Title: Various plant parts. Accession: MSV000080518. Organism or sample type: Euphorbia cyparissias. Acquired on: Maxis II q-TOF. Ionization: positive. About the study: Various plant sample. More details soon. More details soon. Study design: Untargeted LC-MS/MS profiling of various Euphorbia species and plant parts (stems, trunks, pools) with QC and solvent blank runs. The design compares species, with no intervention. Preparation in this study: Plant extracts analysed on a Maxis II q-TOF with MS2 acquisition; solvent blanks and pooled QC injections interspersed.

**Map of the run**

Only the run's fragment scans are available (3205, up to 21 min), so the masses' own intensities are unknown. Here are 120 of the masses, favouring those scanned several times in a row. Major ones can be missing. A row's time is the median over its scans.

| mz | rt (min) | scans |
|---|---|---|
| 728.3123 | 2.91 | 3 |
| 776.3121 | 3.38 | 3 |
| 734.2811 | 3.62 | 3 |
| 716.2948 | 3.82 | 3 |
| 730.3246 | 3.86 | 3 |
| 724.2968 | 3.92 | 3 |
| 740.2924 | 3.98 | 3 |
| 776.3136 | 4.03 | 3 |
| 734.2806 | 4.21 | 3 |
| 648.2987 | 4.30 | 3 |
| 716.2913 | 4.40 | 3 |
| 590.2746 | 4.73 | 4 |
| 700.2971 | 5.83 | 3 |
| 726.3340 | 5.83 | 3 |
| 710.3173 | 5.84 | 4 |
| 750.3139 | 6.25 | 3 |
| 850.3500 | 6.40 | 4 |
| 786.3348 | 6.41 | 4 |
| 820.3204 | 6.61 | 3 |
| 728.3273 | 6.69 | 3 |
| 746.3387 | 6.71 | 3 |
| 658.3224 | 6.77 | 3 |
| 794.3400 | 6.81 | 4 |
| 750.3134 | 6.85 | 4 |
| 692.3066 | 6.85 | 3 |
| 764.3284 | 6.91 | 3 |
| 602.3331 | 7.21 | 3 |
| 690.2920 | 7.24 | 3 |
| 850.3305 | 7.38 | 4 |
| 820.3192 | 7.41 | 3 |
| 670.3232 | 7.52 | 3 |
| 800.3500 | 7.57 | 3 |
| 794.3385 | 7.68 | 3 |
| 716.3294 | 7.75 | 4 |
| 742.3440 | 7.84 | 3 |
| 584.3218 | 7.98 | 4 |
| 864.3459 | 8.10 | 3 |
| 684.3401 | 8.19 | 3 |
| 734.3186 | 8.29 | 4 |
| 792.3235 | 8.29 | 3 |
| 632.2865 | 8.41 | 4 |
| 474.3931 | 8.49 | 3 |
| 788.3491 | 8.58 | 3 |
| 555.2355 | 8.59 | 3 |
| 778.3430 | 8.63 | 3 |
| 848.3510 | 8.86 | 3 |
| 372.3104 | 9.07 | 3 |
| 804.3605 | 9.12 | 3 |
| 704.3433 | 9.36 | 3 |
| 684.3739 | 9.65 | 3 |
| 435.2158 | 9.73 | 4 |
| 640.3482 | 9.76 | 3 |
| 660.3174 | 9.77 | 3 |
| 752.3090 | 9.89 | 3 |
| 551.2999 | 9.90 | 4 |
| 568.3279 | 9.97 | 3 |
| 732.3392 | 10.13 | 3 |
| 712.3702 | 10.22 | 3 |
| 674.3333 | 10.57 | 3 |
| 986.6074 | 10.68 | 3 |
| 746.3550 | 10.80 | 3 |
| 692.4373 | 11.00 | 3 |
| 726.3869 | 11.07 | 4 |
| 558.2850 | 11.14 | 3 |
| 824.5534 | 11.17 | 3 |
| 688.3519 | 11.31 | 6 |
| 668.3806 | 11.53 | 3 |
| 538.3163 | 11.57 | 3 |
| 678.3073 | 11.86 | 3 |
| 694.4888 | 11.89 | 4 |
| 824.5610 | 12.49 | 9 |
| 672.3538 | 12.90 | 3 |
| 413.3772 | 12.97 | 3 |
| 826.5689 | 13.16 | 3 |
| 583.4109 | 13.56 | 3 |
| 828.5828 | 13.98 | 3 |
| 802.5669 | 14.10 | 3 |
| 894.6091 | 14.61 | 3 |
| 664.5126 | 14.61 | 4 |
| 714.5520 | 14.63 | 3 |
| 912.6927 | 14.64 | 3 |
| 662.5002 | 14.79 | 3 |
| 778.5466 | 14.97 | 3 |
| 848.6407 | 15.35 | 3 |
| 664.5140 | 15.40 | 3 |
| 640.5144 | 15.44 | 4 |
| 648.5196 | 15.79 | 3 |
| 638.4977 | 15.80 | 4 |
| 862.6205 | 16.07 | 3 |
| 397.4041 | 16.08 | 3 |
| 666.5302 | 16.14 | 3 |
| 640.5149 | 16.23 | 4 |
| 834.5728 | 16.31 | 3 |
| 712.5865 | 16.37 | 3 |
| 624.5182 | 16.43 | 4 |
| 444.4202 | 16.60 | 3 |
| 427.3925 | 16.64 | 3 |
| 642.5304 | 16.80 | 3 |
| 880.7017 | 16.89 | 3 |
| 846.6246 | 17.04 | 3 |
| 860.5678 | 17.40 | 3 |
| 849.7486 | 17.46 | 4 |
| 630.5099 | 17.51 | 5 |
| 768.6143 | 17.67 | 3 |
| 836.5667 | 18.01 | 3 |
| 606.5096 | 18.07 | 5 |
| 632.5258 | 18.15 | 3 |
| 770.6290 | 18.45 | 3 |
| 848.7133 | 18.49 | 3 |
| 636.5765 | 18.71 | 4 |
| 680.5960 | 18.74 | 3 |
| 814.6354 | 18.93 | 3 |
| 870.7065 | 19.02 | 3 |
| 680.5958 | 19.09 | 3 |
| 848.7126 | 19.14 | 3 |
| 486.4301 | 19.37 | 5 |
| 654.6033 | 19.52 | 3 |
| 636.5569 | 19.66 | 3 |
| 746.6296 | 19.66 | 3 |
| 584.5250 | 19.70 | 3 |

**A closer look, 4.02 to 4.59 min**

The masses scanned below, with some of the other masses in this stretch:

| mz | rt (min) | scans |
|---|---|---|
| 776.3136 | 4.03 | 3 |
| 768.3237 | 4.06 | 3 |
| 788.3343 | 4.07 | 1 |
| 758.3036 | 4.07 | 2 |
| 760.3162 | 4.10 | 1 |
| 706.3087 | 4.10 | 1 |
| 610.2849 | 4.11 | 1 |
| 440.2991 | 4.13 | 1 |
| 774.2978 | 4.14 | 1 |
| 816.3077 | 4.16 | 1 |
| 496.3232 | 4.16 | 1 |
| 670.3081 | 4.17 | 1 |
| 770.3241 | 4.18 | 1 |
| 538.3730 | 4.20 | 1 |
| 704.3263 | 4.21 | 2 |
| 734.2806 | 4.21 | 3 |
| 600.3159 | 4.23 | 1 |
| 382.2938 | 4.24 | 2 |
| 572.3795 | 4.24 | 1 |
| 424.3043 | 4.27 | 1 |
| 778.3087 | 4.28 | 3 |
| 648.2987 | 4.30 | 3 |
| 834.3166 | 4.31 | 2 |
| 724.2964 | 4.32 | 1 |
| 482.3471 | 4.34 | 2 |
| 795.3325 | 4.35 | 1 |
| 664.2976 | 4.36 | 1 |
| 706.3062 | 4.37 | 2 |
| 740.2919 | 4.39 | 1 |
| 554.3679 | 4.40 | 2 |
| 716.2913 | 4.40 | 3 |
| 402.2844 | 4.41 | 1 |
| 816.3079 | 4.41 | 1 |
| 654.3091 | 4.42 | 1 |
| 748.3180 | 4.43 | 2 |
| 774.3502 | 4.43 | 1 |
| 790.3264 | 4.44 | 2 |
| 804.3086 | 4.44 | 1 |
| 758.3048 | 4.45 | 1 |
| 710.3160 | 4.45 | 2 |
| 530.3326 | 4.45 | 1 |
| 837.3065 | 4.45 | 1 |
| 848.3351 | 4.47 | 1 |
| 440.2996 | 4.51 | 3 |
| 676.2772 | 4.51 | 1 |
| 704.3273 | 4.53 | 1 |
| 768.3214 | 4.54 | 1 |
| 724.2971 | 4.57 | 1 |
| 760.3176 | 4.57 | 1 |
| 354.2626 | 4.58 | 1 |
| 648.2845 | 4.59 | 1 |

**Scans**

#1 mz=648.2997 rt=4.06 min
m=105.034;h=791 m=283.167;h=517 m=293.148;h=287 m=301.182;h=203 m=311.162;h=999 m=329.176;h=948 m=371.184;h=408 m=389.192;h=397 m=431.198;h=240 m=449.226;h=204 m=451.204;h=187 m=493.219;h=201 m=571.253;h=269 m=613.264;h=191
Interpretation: Composition C33H46NO12+; not identified further. A better scan would help confirm this.
Peak assignments:
- 105.034: C7H5O+
- 311.162: C20H23O3+
- 329.176: C20H25O4+
- 371.184: C22H27O5+
- 449.226: C20H35NO10+•
- 451.204: C19H33NO11+•
- 493.219: C21H35NO12+•
- 571.253: C31H39O10+
- 613.264: C33H41O11+

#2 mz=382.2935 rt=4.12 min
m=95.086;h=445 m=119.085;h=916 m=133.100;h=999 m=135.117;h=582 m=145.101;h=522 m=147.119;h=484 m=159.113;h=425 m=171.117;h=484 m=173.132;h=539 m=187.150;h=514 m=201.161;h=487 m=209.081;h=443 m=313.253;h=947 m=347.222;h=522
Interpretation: Best ion formula, uncertain: C22H40NO4+. Some main peaks are unassigned, so the spectrum may be mixed.

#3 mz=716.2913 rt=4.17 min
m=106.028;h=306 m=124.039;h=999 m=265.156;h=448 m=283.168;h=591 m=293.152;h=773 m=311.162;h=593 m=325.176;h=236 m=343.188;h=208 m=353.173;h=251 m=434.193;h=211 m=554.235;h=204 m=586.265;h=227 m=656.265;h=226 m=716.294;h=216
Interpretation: Likely formula C36H45NO14 ([M+H]+, ion C36H46NO14+).
Peak assignments:
- 106.028: C6H4NO+
- 124.039: C6H6NO2+
- 283.168: C19H23O2+
- 293.152: C20H21O2+
- 311.162: C20H23O3+
- 343.188: C21H27O4+
- 353.173: C22H25O4+
- 586.265: C31H40NO10+
- 656.265: C34H42NO12+
- 716.294: C36H46NO14+ (precursor)

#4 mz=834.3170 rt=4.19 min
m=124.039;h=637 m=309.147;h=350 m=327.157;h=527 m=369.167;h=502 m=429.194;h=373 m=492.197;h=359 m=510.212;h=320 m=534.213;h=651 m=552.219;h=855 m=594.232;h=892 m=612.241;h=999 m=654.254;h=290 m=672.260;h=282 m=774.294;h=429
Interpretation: Neutral losses: C2H4O2 to 774.294, C6H12O6 to 654.254, C12H20O10 to 510.212.

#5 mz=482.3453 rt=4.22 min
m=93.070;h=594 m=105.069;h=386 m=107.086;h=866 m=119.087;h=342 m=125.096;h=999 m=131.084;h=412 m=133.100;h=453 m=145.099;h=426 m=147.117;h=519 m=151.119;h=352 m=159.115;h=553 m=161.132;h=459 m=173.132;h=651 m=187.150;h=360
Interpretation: By mass alone: 173.132 C13H17+, 161.132 C12H17+, 147.117 C11H15+, 107.086 C8H11+, 93.070 C7H9+.

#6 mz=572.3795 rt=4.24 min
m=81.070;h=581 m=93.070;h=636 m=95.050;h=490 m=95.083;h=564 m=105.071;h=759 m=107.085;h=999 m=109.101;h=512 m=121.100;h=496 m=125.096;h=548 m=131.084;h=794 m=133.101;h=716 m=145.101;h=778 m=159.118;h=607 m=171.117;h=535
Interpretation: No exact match. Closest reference: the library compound, C=C1C(OC2OC(CO)C(O)C(O)C2O)CC2C(C)(C)C(O)CCC2(C)C1CCC(C)=CCO ([M+NH4]+ 502.3374), shifted by +70.0419 (+C4H6O). Ion C30H54NO9+, neutral C30H50O9. The scaffold is a hypothesis.
Peak assignments:
- 81.070: C6H9+
- 93.070: C7H9+
- 105.071: C8H9+
- 107.085: C8H11+
- 109.101: C8H13+
- 121.100: C9H13+
- 125.096: C8H13O+
- 133.101: C10H13+
- 145.101: C11H13+
- 159.118: C12H15+
- 171.117: C13H15+

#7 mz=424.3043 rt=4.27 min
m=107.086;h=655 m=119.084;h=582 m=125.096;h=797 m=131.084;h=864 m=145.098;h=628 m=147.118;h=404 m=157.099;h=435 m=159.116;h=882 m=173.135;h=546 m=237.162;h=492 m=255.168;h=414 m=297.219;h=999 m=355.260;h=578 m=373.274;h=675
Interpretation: Composition C24H42NO5+; not identified further.

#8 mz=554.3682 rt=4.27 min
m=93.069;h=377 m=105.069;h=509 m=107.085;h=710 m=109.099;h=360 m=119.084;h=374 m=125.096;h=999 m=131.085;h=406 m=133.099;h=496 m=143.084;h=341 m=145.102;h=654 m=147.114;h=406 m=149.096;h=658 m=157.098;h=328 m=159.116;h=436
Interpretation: Likely formula C30H48O8 ([M+NH4]+, ion C30H52NO8+).
Ranked candidates for C30H48O8 [M+NH4]+:
- Pladienolide B, CCC(O)C(C)C1OC1CC(C)C=CC=C(C)C1OC(=O)CC(O)CCC(C)(O)C(OC(C)=O)C=CC1C: 0.17
- not listed: 0.83
Peak assignments:
- 93.069: C7H9+
- 105.069: C8H9+
- 107.085: C8H11+
- 125.096: C8H13O+
- 131.085: C10H11+
- 145.102: C11H13+
- 149.096: C10H13O+
- 159.116: C12H15+

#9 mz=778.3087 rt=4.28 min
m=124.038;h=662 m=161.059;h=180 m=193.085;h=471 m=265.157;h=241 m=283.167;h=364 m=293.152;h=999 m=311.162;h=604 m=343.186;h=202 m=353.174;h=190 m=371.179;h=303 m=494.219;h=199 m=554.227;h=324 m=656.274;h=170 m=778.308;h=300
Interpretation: Best ion formula, uncertain: C41H48NO14+.
Ranked candidates for C41H47NO14 [M+H]+:
- Kansuinin e, C=C1C(OC(C)=O)C(OC(=O)c2ccccc2)C(OC(=O)c2cccnc2)C(C)(C)C2OC2C(C)C(=O)C2(OC(C)=O)CC(C)C(OC(C)=O)C2C1OC(C)=O: 0.38
- not listed: 0.62
Peak assignments:
- 161.059: C10H9O2+
- 193.085: C11H13O3+
- 265.157: C19H21O+
- 283.167: C19H23O2+
- 293.152: C20H21O2+
- 311.162: C20H23O3+
- 353.174: C22H25O4+
- 371.179: C29H23+
- 494.219: C28H32NO7+
- 554.227: C26H36NO12+
- 656.274: C34H42NO12+
- 778.308: C41H48NO14+ (precursor)

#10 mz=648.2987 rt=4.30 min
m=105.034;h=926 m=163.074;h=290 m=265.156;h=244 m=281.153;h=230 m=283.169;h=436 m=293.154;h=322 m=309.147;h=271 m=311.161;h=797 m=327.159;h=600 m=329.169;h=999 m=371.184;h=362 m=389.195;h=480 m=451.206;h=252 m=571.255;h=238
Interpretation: Composition C33H46NO12+; not identified further. A better scan would help confirm this.
Peak assignments:
- 105.034: C7H5O+
- 163.074: C10H11O2+
- 281.153: C19H21O2+
- 283.169: C19H23O2+
- 293.154: C20H21O2+
- 309.147: C20H21O3+
- 327.159: C20H23O4+
- 371.184: C22H27O5+
- 389.195: C22H29O6+
- 451.206: C19H33NO11+•
- 571.255: C31H39O10+

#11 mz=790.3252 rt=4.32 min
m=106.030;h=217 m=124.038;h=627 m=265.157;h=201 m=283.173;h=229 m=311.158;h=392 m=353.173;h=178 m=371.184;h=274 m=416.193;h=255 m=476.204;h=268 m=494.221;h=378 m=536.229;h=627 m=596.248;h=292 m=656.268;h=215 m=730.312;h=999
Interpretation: Best ion formula, uncertain: C39H52NO16+.
Peak assignments:
- 265.157: C19H21O+
- 283.173: C12H27O7+
- 353.173: C22H25O4+
- 371.184: C22H27O5+
- 416.193: C19H30NO9+
- 536.229: C30H34NO8+
- 596.248: C32H38NO10+
- 656.268: C34H42NO12+
- 730.312: C37H48NO14+

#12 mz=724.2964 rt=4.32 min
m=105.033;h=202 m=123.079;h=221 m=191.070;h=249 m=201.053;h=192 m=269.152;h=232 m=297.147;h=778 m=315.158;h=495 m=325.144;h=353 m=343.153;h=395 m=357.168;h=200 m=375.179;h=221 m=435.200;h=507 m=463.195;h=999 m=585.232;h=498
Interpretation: [M+NH4]+ of C38H42O13; a weak lead is C=C1C(OC(=O)c2ccccc2)C(O)C(=O)C(C)(C)C=CC(C)C(=O)C2(OC(C)=O)C(C1OC(=O)c1ccccc1)C(OC(C)=O)C(C)(O)C2O or something close to it.
Ranked candidates for C38H42O13 [M+NH4]+:
- C=C1C(OC(=O)c2ccccc2)C(O)C(=O)C(C)(C)C=CC(C)C(=O)C2(OC(C)=O)C(C1OC(=O)c1ccccc1)C(OC(C)=O)C(C)(O)C2O: 0.27
- not listed: 0.73
Peak assignments:
- 105.033: C7H5O+
- 123.079: C8H11O+
- 191.070: C11H11O3+
- 201.053: C12H9O3+
- 269.152: C18H21O2+
- 297.147: C19H21O3+
- 315.158: C19H23O4+
- 325.144: C20H21O4+
- 343.153: C20H23O5+
- 357.168: C21H25O5+
- 375.179: C21H27O6+
- 435.200: C23H31O8+
- 463.195: C24H31O9+
- 585.232: C31H37O11+

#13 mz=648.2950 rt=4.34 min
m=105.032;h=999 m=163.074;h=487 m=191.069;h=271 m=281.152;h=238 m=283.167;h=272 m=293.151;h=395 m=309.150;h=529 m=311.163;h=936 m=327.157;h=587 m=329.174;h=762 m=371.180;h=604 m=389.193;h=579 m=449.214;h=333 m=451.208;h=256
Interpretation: Composition C33H46NO12+; not identified further. A better scan would help confirm this.
Peak assignments:
- 105.032: C7H5O+
- 163.074: C10H11O2+
- 191.069: C11H11O3+
- 281.152: C19H21O2+
- 293.151: C20H21O2+
- 309.150: C20H21O3+
- 311.163: C20H23O3+
- 327.157: C20H23O4+
- 329.174: C20H25O4+
- 449.214: C24H33O8+
- 451.208: C27H31O6+

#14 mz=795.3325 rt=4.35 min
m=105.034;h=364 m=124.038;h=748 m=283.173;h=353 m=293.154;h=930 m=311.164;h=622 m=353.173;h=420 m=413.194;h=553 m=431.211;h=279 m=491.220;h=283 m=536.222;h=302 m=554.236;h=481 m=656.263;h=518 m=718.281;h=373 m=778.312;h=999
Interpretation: Likely formula C41H47NO14 ([M+NH4]+, ion C41H51N2O14+).
Ranked candidates for C41H47NO14 [M+NH4]+:
- Kansuinin e, C=C1C(OC(C)=O)C(OC(=O)c2ccccc2)C(OC(=O)c2cccnc2)C(C)(C)C2OC2C(C)C(=O)C2(OC(C)=O)CC(C)C(OC(C)=O)C2C1OC(C)=O: 0.38
- not listed: 0.62
Peak assignments:
- 105.034: C7H5O+
- 124.038: C6H6NO2+
- 293.154: C20H21O2+
- 311.164: C20H23O3+
- 554.236: C30H36NO9+
- 718.281: C39H44NO12+
- 778.312: C41H48NO14+

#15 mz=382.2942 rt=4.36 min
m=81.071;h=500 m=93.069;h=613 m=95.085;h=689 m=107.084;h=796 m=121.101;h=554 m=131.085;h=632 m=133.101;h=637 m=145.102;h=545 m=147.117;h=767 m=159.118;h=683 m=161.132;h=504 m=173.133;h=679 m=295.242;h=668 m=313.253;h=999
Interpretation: Likely formula C22H36O4 ([M+NH4]+, ion C22H40NO4+).
Peak assignments:
- 81.071: C6H9+
- 93.069: C7H9+
- 95.085: C7H11+
- 107.084: C8H11+
- 121.101: C9H13+
- 131.085: C10H11+
- 133.101: C10H13+
- 145.102: C11H13+
- 147.117: C11H15+
- 159.118: C12H15+
- 161.132: C12H17+
- 173.133: C13H17+

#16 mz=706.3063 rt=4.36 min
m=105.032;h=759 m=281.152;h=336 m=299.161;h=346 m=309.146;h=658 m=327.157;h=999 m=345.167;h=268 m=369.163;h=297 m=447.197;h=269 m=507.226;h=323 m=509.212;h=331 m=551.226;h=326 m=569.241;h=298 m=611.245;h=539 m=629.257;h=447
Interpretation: Composition C35H48NO14+; not identified further. A better scan would help confirm this.
Peak assignments:
- 105.032: C7H5O+
- 281.152: C19H21O2+
- 309.146: C20H21O3+
- 327.157: C20H23O4+
- 345.167: C20H25O5+
- 369.163: C29H21+
- 509.212: C21H35NO13+•
- 569.241: C31H37O10+
- 611.245: C33H39O11+
- 629.257: C33H41O12+

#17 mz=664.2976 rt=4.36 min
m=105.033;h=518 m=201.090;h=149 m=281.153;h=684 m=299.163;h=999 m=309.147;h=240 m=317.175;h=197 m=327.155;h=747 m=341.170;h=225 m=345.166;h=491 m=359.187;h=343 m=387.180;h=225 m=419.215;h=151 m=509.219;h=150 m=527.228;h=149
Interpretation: Best ion formula, uncertain: C33H46NO13+.
Peak assignments:
- 105.033: C7H5O+
- 201.090: C13H13O2+
- 281.153: C19H21O2+
- 299.163: C19H23O3+
- 309.147: C20H21O3+
- 317.175: C19H25O4+
- 345.166: C27H21+
- 359.187: C21H27O5+
- 387.180: C22H27O6+
- 509.219: C22H37O13+
- 527.228: C29H35O9+

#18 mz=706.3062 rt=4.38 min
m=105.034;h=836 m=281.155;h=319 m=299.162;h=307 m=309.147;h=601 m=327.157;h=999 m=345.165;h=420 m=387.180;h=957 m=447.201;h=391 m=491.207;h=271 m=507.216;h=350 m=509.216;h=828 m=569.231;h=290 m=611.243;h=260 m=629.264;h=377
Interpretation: Composition C35H48NO14+; not identified further.
Peak assignments:
- 105.034: C7H5O+
- 281.155: C19H21O2+
- 299.162: C19H23O3+
- 309.147: C20H21O3+
- 327.157: C20H23O4+
- 345.165: C27H21+
- 387.180: C22H27O6+
- 447.201: C24H31O8+
- 509.216: C29H33O8+
- 629.264: C33H41O12+

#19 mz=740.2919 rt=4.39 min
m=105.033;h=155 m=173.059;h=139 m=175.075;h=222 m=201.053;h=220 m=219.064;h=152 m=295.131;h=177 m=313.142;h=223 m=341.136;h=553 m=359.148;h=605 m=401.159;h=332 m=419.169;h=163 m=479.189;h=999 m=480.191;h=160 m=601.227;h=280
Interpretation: [M+NH4]+ of C38H42O14. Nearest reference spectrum Kansuinine B, C=C1C(OC(=O)c2ccccc2)C(O)C(=O)C(C)(C)C2OC2C(C)C(=O)C2(OC(C)=O)C(C1OC(=O)c1ccccc1)C(OC(C)=O)C(C)(O)C2O; the fit is partial, so an isomer is as likely. (Organic acids and derivatives > Carboxylic acids and derivatives).
Peak assignments:
- 105.033: C7H5O+
- 175.075: C11H11O2+
- 201.053: C12H9O3+
- 219.064: C12H11O4+
- 295.131: C19H19O3+
- 313.142: C19H21O4+
- 341.136: C20H21O5+
- 359.148: C20H23O6+
- 401.159: C22H25O7+
- 479.189: C24H31O10+

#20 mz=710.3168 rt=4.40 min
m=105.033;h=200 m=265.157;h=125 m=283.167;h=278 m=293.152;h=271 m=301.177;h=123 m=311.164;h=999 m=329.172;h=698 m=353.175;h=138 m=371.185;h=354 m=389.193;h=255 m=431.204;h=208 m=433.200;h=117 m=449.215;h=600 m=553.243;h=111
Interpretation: Likely formula C38H44O12 ([M+NH4]+, ion C38H48NO12+).
Peak assignments:
- 105.033: C7H5O+
- 265.157: C19H21O+
- 293.152: C20H21O2+
- 311.164: C20H23O3+
- 329.172: C20H25O4+
- 353.175: C22H25O4+
- 371.185: C22H27O5+
- 389.193: C29H25O+
- 431.204: C24H31O7+
- 433.200: C27H29O5+
- 449.215: C24H33O8+
- 553.243: C31H37O9+

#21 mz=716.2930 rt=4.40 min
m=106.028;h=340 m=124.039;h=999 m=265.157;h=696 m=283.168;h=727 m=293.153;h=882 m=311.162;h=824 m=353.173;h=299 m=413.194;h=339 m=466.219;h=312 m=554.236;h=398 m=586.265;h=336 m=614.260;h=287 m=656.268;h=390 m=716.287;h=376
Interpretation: Likely formula C36H45NO14 ([M+H]+, ion C36H46NO14+).
Peak assignments:
- 106.028: C6H4NO+
- 124.039: C6H6NO2+
- 265.157: C19H21O+
- 283.168: C19H23O2+
- 293.153: C20H21O2+
- 311.162: C20H23O3+
- 353.173: C22H25O4+
- 413.194: C24H29O6+
- 554.236: C30H36NO9+
- 586.265: C31H40NO10+
- 614.260: C32H40NO11+
- 656.268: C34H42NO12+
- 716.287: C36H46NO14+ (precursor)

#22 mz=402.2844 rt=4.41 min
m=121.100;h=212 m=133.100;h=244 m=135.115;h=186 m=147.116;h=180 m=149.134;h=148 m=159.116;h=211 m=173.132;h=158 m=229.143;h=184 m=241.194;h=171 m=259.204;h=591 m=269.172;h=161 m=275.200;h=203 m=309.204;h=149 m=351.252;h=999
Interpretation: Likely formula C21H36O6 ([M+NH4]+, ion C21H40NO6+).
Peak assignments:
- 121.100: C9H13+
- 147.116: C11H15+
- 149.134: C11H17+
- 159.116: C12H15+
- 173.132: C13H17+
- 229.143: C12H21O4+
- 241.194: C18H25+
- 259.204: C18H27O+
- 275.200: C18H27O2+
- 309.204: C18H29O4+

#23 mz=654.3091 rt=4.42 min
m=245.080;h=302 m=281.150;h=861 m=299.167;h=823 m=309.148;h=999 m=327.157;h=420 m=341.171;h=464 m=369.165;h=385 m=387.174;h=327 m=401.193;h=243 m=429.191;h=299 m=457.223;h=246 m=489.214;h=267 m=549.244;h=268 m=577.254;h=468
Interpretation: Best ion formula, uncertain: C32H48NO13+. A better scan would help confirm this.
Peak assignments:
- 245.080: C14H13O4+
- 299.167: C22H21N+•
- 309.148: C20H21O3+
- 327.157: C20H23O4+
- 401.193: C23H29O6+
- 429.191: C24H29O7+
- 457.223: C26H33O7+
- 489.214: C26H33O9+
- 549.244: C24H39NO13+•
- 577.254: C29H39NO11+•

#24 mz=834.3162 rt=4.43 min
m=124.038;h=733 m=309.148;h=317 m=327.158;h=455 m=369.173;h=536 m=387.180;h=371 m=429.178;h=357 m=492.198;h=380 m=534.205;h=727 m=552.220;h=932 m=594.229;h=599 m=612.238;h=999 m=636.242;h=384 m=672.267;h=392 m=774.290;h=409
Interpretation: Neutral losses: C6H10O5 to 672.267.

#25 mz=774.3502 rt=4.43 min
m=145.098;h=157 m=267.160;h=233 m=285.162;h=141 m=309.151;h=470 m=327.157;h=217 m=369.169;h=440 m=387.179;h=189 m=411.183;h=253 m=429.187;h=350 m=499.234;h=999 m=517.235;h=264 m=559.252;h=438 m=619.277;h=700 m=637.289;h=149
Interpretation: Best ion formula, uncertain: C36H56NO17+.
Peak assignments:
- 267.160: C15H23O4+
- 285.162: C22H21+
- 327.157: C20H23O4+
- 369.169: C22H25O5+
- 387.179: C22H27O6+
- 619.277: C25H47O17+

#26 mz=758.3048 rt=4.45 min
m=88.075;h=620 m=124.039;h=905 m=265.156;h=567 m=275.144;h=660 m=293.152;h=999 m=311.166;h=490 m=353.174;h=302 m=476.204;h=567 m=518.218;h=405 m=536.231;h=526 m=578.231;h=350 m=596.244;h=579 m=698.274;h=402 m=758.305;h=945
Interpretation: By mass alone: 88.075 C4H10NO+.

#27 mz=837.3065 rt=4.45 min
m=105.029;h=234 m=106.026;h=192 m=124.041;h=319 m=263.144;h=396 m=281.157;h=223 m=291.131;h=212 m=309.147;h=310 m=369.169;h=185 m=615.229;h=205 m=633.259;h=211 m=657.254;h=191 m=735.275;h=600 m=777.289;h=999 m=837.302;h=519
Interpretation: Best ion formula, uncertain: C42H49N2O16+.
Peak assignments:
- 105.029: C2H5N2O3+
- 263.144: C19H19O+
- 309.147: C20H21O3+
- 735.275: C38H43N2O13+
- 777.289: C40H45N2O14+
- 837.302: C42H49N2O16+ (precursor)

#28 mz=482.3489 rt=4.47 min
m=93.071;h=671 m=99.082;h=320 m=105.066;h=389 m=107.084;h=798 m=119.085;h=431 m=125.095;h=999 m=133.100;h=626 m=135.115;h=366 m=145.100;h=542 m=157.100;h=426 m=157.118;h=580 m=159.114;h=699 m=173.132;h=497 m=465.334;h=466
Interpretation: By mass alone: 119.085 C9H11+, 93.071 C7H9+.

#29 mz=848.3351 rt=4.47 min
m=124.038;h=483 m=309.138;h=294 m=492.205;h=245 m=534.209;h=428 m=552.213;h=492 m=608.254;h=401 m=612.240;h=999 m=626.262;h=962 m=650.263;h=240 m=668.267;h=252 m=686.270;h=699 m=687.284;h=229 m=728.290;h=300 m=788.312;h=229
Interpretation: Neutral losses: C2H4O2 to 788.312.

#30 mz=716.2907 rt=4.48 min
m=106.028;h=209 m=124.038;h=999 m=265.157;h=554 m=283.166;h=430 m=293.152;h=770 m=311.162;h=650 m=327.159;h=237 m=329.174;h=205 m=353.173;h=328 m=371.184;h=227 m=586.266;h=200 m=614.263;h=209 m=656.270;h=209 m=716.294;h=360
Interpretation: Likely formula C36H45NO14 ([M+H]+, ion C36H46NO14+).
Peak assignments:
- 106.028: C6H4NO+
- 265.157: C19H21O+
- 293.152: C20H21O2+
- 311.162: C20H23O3+
- 327.159: C20H23O4+
- 329.174: C20H25O4+
- 353.173: C22H25O4+
- 371.184: C22H27O5+
- 586.266: C31H40NO10+
- 614.263: C32H40NO11+
- 656.270: C34H42NO12+
- 716.294: C36H46NO14+ (precursor)

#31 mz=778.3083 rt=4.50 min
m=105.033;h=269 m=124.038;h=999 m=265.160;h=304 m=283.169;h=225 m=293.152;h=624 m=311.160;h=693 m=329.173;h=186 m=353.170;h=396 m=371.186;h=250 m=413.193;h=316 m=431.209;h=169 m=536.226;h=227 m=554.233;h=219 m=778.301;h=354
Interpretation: Likely formula C41H47NO14 ([M+H]+, ion C41H48NO14+).
Ranked candidates for C41H47NO14 [M+H]+:
- Kansuinin e, C=C1C(OC(C)=O)C(OC(=O)c2ccccc2)C(OC(=O)c2cccnc2)C(C)(C)C2OC2C(C)C(=O)C2(OC(C)=O)CC(C)C(OC(C)=O)C2C1OC(C)=O: 0.10
- not listed: 0.90
Peak assignments:
- 105.033: C7H5O+
- 124.038: C6H6NO2+
- 265.160: C19H21O+
- 283.169: C19H23O2+
- 293.152: C20H21O2+
- 329.173: C20H25O4+
- 371.186: C22H27O5+
- 536.226: C30H34NO8+
- 778.301: C41H48NO14+ (precursor)

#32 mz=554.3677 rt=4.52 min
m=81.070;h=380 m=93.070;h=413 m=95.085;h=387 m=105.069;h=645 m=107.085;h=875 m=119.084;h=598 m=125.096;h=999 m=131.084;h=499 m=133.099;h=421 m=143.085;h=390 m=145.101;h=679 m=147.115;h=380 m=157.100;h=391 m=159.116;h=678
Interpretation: Likely formula C30H48O8 ([M+NH4]+, ion C30H52NO8+).
Ranked candidates for C30H48O8 [M+NH4]+:
- Pladienolide B, CCC(O)C(C)C1OC1CC(C)C=CC=C(C)C1OC(=O)CC(O)CCC(C)(O)C(OC(C)=O)C=CC1C: 0.17
- not listed: 0.83
Peak assignments:
- 81.070: C6H9+
- 93.070: C7H9+
- 95.085: C7H11+
- 105.069: C8H9+
- 107.085: C8H11+
- 119.084: C9H11+
- 125.096: C8H13O+
- 143.085: C11H11+
- 145.101: C11H13+
- 157.100: C12H13+
- 159.116: C12H15+

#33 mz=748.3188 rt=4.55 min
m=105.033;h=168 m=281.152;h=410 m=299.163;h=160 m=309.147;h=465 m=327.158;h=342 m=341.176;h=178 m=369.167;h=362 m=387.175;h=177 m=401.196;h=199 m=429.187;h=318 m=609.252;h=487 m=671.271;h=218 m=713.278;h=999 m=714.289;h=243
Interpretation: Composition C37H50NO15+; not identified further. Likely class: Carboxylic acids and derivatives.
Peak assignments:
- 105.033: C7H5O+
- 281.152: C19H21O2+
- 299.163: C19H23O3+
- 309.147: C20H21O3+
- 327.158: C20H23O4+
- 341.176: C21H25O4+
- 369.167: C22H25O5+
- 387.175: C29H23O+
- 401.196: C23H29O6+
- 609.252: C30H41O13+
- 671.271: C35H43O13+
- 713.278: C37H45O14+
- 714.289: C37H46O14+•

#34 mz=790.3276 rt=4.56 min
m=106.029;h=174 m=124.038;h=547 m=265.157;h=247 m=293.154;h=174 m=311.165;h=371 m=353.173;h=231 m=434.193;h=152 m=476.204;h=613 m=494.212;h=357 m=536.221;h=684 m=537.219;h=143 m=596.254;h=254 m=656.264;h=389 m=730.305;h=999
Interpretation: Best ion formula, uncertain: C39H52NO16+.
Peak assignments:
- 106.029: C6H4NO+
- 265.157: C19H21O+
- 293.154: C20H21O2+
- 311.165: C20H23O3+
- 353.173: C22H25O4+
- 494.212: C25H34O10+•
- 536.221: C19H38NO16+
- 537.219: C23H37O14+
- 596.254: C25H42NO15+
- 730.305: C37H48NO14+

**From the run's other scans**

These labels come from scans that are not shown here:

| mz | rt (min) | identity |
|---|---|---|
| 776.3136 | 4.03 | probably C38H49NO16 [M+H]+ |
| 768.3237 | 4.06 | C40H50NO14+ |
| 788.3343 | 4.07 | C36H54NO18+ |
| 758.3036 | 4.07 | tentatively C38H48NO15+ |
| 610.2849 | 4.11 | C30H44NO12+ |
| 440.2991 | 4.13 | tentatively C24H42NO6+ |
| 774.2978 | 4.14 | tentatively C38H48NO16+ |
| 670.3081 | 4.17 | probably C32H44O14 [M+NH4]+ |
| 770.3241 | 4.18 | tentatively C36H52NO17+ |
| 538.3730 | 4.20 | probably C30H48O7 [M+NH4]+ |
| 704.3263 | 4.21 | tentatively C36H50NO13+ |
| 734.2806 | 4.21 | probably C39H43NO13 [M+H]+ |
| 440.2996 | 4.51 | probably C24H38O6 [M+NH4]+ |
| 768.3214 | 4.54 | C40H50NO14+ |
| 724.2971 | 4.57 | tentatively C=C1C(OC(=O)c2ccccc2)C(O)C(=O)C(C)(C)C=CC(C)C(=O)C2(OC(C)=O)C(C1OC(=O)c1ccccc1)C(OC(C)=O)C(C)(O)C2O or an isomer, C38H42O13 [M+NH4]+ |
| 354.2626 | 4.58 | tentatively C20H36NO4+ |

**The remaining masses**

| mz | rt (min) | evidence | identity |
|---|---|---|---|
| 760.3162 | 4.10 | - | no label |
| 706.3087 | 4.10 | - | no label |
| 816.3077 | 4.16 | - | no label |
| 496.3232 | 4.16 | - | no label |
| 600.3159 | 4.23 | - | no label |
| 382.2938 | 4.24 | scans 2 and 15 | probably C22H36O4 [M+NH4]+ |
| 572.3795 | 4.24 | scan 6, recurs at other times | probably C30H50O9 [M+NH4]+ (perhaps background, or a peak's tail) |
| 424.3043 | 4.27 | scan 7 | probably C24H42NO5+ |
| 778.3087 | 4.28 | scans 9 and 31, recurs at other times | probably C41H47NO14 [M+H]+ (perhaps background, or a peak's tail) |
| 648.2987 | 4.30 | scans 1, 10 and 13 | probably C33H46NO12+ |
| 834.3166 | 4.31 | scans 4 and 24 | no label |
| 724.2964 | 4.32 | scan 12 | tentatively C=C1C(OC(=O)c2ccccc2)C(O)C(=O)C(C)(C)C=CC(C)C(=O)C2(OC(C)=O)C(C1OC(=O)c1ccccc1)C(OC(C)=O)C(C)(O)C2O or an isomer, C38H42O13 [M+NH4]+ |
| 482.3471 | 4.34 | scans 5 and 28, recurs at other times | no label (perhaps background, or a peak's tail) |
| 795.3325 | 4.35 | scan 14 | probably C41H47NO14 [M+NH4]+ |
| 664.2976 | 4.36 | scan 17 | tentatively C33H46NO13+ |
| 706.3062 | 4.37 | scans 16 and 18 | probably C35H48NO14+ |
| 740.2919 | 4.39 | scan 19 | tentatively Kansuinine B or an isomer, C38H42O14 [M+NH4]+ |
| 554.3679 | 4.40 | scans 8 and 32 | probably C30H48O8 [M+NH4]+ |
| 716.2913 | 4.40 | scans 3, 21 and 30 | probably C36H45NO14 [M+H]+ |
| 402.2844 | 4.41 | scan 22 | probably C21H36O6 [M+NH4]+ |
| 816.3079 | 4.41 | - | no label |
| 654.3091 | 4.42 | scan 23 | tentatively C32H48NO13+ |
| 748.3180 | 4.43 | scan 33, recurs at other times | C37H50NO15+ (perhaps background, or a peak's tail) |
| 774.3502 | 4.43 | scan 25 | tentatively C36H56NO17+ |
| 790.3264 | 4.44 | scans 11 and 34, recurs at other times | tentatively C39H52NO16+ (perhaps background, or a peak's tail) |
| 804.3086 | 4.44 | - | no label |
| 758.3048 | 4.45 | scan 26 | no label |
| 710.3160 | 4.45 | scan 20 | probably C38H44O12 [M+NH4]+ |
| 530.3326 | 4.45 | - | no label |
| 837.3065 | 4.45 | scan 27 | tentatively C42H49N2O16+ |
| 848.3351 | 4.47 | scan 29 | no label |
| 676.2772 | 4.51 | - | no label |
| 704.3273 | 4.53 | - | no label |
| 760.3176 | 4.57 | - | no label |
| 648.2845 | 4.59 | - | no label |